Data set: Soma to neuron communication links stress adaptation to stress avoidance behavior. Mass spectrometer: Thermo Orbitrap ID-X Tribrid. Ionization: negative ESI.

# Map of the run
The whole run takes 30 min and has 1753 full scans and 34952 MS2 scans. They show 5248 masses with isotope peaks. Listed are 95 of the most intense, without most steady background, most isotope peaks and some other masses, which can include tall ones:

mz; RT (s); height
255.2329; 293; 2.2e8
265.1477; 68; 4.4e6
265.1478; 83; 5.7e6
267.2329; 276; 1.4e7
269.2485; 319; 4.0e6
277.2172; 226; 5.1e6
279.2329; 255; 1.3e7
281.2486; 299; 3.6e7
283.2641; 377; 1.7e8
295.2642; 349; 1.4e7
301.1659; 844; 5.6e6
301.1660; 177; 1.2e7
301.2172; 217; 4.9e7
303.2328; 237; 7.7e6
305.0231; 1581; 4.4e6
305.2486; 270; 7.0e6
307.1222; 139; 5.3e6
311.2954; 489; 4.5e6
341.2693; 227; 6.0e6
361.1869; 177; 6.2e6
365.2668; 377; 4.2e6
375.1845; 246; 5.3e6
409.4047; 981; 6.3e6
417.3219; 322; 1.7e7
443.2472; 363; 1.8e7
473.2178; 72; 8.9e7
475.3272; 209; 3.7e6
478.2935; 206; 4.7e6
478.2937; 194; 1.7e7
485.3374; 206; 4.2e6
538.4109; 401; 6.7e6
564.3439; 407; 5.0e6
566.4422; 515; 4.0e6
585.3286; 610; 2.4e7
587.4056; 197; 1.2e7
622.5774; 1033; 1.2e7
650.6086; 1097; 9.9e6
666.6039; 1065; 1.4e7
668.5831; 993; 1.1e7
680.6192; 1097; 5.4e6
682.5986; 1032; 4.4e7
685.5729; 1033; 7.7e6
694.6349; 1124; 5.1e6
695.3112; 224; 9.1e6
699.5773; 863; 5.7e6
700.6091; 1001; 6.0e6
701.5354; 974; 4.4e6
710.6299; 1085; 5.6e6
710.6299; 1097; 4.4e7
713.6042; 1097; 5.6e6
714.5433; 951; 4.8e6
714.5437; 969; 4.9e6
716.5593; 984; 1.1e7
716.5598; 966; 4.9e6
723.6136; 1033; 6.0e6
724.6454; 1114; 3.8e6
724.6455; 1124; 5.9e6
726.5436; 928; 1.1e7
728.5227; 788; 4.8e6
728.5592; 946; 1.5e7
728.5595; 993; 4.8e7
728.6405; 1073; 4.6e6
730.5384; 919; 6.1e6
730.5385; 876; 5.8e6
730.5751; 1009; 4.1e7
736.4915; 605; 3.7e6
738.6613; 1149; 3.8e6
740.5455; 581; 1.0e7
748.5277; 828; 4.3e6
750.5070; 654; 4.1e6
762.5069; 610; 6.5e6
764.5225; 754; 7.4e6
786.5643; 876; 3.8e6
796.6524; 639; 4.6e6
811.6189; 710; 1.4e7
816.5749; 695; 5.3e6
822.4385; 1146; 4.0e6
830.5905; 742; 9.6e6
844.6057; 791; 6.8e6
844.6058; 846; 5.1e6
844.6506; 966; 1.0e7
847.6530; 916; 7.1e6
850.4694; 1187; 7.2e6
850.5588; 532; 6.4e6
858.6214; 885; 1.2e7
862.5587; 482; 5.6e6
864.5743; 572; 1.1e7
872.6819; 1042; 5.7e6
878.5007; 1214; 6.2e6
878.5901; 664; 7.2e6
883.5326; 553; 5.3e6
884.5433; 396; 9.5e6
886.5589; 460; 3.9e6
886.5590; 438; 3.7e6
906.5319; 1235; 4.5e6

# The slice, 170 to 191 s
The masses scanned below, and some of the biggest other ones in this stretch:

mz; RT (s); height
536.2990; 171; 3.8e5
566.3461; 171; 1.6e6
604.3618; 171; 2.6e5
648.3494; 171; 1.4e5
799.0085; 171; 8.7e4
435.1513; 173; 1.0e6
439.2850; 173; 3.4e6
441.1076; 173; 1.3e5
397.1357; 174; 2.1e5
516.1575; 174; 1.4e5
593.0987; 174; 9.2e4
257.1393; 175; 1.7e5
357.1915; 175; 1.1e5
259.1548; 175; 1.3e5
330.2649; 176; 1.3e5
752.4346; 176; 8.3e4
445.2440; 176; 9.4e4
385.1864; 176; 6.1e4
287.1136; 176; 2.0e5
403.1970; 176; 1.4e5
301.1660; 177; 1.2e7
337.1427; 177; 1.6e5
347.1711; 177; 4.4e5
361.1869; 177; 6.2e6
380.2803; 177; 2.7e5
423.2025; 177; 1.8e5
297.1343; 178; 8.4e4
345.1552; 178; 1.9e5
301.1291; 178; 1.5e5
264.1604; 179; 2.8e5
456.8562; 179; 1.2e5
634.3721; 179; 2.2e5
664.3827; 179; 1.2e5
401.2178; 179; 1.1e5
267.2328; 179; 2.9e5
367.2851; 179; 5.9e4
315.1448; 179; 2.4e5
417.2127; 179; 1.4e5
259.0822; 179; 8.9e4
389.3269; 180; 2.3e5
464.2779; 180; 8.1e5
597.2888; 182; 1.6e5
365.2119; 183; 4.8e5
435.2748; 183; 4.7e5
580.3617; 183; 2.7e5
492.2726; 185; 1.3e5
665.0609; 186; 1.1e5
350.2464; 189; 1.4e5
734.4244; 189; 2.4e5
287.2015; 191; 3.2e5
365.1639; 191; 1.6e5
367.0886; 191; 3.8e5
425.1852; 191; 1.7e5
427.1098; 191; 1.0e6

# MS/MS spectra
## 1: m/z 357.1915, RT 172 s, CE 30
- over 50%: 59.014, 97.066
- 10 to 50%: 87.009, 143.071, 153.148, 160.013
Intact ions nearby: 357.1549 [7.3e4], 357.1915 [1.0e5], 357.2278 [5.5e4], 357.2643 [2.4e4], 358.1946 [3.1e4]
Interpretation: Composition C18H29O7-; not identified further. (p = 0.99).
Peak assignments: 143.071: C7H11O3-; 97.066: C6H9O-; 87.009: C3H3O3-; 59.014: C2H3O2-

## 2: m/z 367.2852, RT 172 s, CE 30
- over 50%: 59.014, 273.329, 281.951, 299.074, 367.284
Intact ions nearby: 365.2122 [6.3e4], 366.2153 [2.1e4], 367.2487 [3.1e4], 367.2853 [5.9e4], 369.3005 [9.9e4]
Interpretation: Ion formula probably C22H39O4-.

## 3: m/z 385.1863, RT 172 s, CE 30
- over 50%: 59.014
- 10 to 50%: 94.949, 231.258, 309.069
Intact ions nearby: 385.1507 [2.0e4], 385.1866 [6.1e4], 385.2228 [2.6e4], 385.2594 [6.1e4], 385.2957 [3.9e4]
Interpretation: Ion formula probably C19H29O8-. The spectrum may be mixed.

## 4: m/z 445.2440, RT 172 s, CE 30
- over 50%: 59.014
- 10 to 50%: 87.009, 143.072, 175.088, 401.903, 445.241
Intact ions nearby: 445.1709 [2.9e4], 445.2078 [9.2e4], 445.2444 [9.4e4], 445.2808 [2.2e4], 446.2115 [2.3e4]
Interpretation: Composition C22H37O9-; not identified further. This scan alone may not settle the call. (p = 0.90) The spectrum may be mixed.
Peak assignments: 445.241: C22H37O9- precursor; 143.072: C7H11O3-; 87.009: C3H3O3-; 59.014: C2H3O2-

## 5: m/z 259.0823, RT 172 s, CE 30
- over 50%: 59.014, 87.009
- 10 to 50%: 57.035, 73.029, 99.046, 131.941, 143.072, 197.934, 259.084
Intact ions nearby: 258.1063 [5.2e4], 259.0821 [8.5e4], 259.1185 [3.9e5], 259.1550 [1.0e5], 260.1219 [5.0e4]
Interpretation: Composition C11H15O7-; not identified further. (p = 0.99).
Peak assignments: 259.084: C11H15O7- precursor; 143.072: C7H11O3-; 99.046: C5H7O2-; 87.009: C3H3O3-; 73.029: C3H5O2-; 59.014: C2H3O2-; 57.035: C3H5O-

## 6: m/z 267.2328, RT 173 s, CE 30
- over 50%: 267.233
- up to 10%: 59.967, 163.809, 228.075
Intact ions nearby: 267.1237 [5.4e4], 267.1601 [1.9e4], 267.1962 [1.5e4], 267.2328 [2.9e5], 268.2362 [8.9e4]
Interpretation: Ion formula probably C17H31O2-. This scan alone may not settle the call.

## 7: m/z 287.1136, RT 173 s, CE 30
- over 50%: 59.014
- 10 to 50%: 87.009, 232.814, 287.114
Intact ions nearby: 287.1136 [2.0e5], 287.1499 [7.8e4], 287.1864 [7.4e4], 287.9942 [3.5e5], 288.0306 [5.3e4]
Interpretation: Ion formula probably C13H19O7-. (p = 0.54) The spectrum may be mixed.
Peak assignments: 287.114: C13H19O7- precursor; 87.009: C3H3O3-; 59.014: C2H3O2-

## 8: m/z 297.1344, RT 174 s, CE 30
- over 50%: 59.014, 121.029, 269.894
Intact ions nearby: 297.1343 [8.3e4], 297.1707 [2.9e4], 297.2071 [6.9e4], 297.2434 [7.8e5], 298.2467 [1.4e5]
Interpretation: Ion formula probably C15H21O6-. This scan alone may not settle the call. (p = 0.86) The spectrum may be mixed.
Peak assignments: 121.029: C7H5O2-; 59.014: C2H3O2-

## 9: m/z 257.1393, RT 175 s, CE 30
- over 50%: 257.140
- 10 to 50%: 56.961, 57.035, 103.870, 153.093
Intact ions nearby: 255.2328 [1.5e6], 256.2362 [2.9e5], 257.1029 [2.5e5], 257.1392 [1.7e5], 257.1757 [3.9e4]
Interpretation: Composition C13H21O5-; not identified further. (p = 0.95).
Ranked candidates for C13H22O5 [M-H]-: propyl 6-(2-methyl-1,3-dioxolan-2-yl)-3-oxohexanoate, CCCOC(=O)CC(=O)CCCC1(C)OCCO1: 0.18; 3-oxo-4,4-di(propan-2-yloxy)hept-6-enoic acid, C=CCC(OC(C)C)(OC(C)C)C(=O)CC(=O)O: 0.06; none of these: 0.76
Peak assignments: 257.140: C13H21O5- precursor; 153.093: C9H13O2-; 57.035: C3H5O-

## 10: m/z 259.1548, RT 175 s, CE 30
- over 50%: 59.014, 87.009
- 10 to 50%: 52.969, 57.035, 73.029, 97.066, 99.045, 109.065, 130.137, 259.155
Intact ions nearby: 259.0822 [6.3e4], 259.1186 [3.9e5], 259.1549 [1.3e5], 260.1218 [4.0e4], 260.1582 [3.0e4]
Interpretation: Composition C13H23O5-; not identified further. (p = 1.00).
Peak assignments: 259.155: C13H23O5- precursor; 99.045: C5H7O2-; 97.066: C6H9O-; 87.009: C3H3O3-; 73.029: C3H5O2-; 59.014: C2H3O2-; 57.035: C3H5O-

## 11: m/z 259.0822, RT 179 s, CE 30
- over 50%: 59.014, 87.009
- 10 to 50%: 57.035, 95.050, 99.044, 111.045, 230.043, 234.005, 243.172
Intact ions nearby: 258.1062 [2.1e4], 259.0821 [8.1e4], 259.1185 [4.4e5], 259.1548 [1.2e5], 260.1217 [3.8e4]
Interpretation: Composition C11H15O7-; not identified further. (p = 0.99).
Peak assignments: 230.043: C9H10O7-•; 111.045: C6H7O2-; 99.044: C5H7O2-; 95.050: C6H7O-; 87.009: C3H3O3-; 59.014: C2H3O2-; 57.035: C3H5O-

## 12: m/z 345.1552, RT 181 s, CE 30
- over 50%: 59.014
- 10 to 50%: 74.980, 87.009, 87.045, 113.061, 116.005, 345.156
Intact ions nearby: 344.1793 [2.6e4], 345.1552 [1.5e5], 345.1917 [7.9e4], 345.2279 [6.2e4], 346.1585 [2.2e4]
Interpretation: Composition C16H25O8-; not identified further. (p = 0.97).
Peak assignments: 345.156: C16H25O8- precursor; 113.061: C6H9O2-; 87.045: C4H7O2-; 87.009: C3H3O3-; 59.014: C2H3O2-

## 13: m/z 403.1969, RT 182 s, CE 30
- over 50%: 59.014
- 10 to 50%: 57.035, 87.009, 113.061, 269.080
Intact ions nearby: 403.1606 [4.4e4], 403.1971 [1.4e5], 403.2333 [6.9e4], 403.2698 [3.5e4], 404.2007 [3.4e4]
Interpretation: Composition C19H31O9-; not identified further. (p = 0.96).
Peak assignments: 113.061: C6H9O2-; 87.009: C3H3O3-; 59.014: C2H3O2-; 57.035: C3H5O-

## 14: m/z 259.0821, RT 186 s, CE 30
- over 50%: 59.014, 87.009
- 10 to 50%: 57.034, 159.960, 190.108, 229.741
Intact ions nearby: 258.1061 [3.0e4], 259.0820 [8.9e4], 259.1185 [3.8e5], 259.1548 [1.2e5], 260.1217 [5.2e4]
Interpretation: Likely formula C11H16O7 ([M-H]-, ion C11H15O7-). (p = 0.74) The spectrum may be mixed.
Peak assignments: 87.009: C3H3O3-; 59.014: C2H3O2-; 57.034: C3H5O-

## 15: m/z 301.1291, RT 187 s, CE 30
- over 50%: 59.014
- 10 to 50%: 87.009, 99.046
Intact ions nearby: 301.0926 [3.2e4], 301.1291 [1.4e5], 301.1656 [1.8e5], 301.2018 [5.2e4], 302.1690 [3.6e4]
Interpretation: Ion formula probably C14H21O7-. (p = 0.87) The spectrum may be mixed.
Peak assignments: 99.046: C5H7O2-; 87.009: C3H3O3-; 59.014: C2H3O2-

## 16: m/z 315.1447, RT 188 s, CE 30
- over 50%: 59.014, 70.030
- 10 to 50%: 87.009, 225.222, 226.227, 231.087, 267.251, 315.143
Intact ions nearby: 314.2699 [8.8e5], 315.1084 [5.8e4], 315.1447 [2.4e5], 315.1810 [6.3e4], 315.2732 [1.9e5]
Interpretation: Ion formula probably C15H23O7-. This scan alone may not settle the call. (p = 0.84) The spectrum may be mixed.
Peak assignments: 315.143: C15H23O7- precursor; 231.087: C10H15O6- loss of C5H8O; 87.009: C3H3O3-; 59.014: C2H3O2-

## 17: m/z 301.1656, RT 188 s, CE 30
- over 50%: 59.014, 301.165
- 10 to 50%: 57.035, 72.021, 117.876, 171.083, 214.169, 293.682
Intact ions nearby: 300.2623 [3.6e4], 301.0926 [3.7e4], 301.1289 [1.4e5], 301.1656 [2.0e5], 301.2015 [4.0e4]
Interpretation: Composition C15H25O6-; not identified further. This scan alone may not settle the call. (p = 0.96) The spectrum may be mixed.
Peak assignments: 301.165: C15H25O6- precursor; 59.014: C2H3O2-; 57.035: C3H5O-

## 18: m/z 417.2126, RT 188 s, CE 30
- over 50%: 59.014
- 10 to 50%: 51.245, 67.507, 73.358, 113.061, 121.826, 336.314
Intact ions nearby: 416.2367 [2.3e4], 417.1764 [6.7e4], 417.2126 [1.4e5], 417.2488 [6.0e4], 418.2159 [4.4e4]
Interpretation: Ion formula probably C20H33O9-. (p = 0.64) The spectrum may be mixed.
Peak assignments: 113.061: C6H9O2-; 59.014: C2H3O2-

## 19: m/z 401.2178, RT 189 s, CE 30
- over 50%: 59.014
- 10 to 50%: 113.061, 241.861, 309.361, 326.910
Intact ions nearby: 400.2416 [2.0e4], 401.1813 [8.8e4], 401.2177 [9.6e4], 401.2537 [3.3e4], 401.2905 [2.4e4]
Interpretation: Ion formula probably C20H33O8-. (p = 0.89) The spectrum may be mixed.
Peak assignments: 113.061: C6H9O2-; 59.014: C2H3O2-

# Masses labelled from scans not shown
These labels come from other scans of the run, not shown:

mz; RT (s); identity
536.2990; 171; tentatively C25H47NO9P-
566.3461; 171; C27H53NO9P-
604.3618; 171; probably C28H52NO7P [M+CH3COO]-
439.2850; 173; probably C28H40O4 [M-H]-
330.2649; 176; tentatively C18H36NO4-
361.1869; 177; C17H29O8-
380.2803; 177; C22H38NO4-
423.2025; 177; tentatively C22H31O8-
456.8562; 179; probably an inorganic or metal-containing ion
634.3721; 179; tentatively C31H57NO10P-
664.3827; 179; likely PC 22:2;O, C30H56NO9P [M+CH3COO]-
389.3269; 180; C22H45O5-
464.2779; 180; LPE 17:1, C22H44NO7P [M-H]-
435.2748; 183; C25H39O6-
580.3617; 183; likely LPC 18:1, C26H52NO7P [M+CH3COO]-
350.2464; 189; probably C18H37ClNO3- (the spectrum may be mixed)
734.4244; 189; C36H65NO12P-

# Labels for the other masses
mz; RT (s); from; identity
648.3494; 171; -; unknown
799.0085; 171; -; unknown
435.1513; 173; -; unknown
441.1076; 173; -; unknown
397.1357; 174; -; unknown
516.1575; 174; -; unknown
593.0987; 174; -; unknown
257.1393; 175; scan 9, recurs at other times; C13H21O5- (perhaps background, or a peak's tail)
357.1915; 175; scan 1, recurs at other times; C18H29O7- (perhaps background, or a peak's tail)
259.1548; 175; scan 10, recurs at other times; C13H23O5- (perhaps background, or a peak's tail)
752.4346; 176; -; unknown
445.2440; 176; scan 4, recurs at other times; probably C22H37O9- (the spectrum may be mixed) (perhaps background, or a peak's tail)
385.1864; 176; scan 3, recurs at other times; tentatively C19H29O8- (the spectrum may be mixed) (perhaps background, or a peak's tail)
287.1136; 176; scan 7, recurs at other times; tentatively C13H19O7- (the spectrum may be mixed) (perhaps background, or a peak's tail)
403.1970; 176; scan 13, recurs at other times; C19H31O9- (perhaps background, or a peak's tail)
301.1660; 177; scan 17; probably C15H25O6- (the spectrum may be mixed), which with 347.1711 and 337.1427 fits [M-H]- of C15H26O6
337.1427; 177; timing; probably [M+Cl]- of the molecule that gives 301.1660 (C15H26O6)
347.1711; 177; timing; probably [M+HCOO]- of the molecule that gives 301.1660 (C15H26O6)
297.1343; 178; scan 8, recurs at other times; tentatively C15H21O6- (the spectrum may be mixed) (perhaps background, or a peak's tail)
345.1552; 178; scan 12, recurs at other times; C16H25O8- (perhaps background, or a peak's tail)
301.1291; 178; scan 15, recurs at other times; tentatively C14H21O7- (the spectrum may be mixed) (perhaps background, or a peak's tail)
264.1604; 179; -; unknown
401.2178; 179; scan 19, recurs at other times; tentatively C20H33O8- (the spectrum may be mixed) (perhaps background, or a peak's tail)
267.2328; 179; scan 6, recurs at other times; tentatively C17H31O2- (perhaps background, or a peak's tail)
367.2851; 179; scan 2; tentatively C22H39O4-
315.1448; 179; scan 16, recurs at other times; tentatively C15H23O7- (the spectrum may be mixed) (perhaps background, or a peak's tail)
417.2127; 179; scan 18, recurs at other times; tentatively C20H33O9- (the spectrum may be mixed) (perhaps background, or a peak's tail)
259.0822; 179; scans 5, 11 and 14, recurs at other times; probably C11H16O7 [M-H]- (the spectrum may be mixed) (perhaps background, or a peak's tail)
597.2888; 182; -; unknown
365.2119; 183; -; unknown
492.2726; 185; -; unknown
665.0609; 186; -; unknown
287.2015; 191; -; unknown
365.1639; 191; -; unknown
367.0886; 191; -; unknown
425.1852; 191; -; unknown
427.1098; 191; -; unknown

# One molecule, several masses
- At 177 s, 3 masses probably come from one molecule, C15H26O6: 301.1660 [M-H]-, 347.1711 [M+HCOO]- and 337.1427 [M+Cl]-.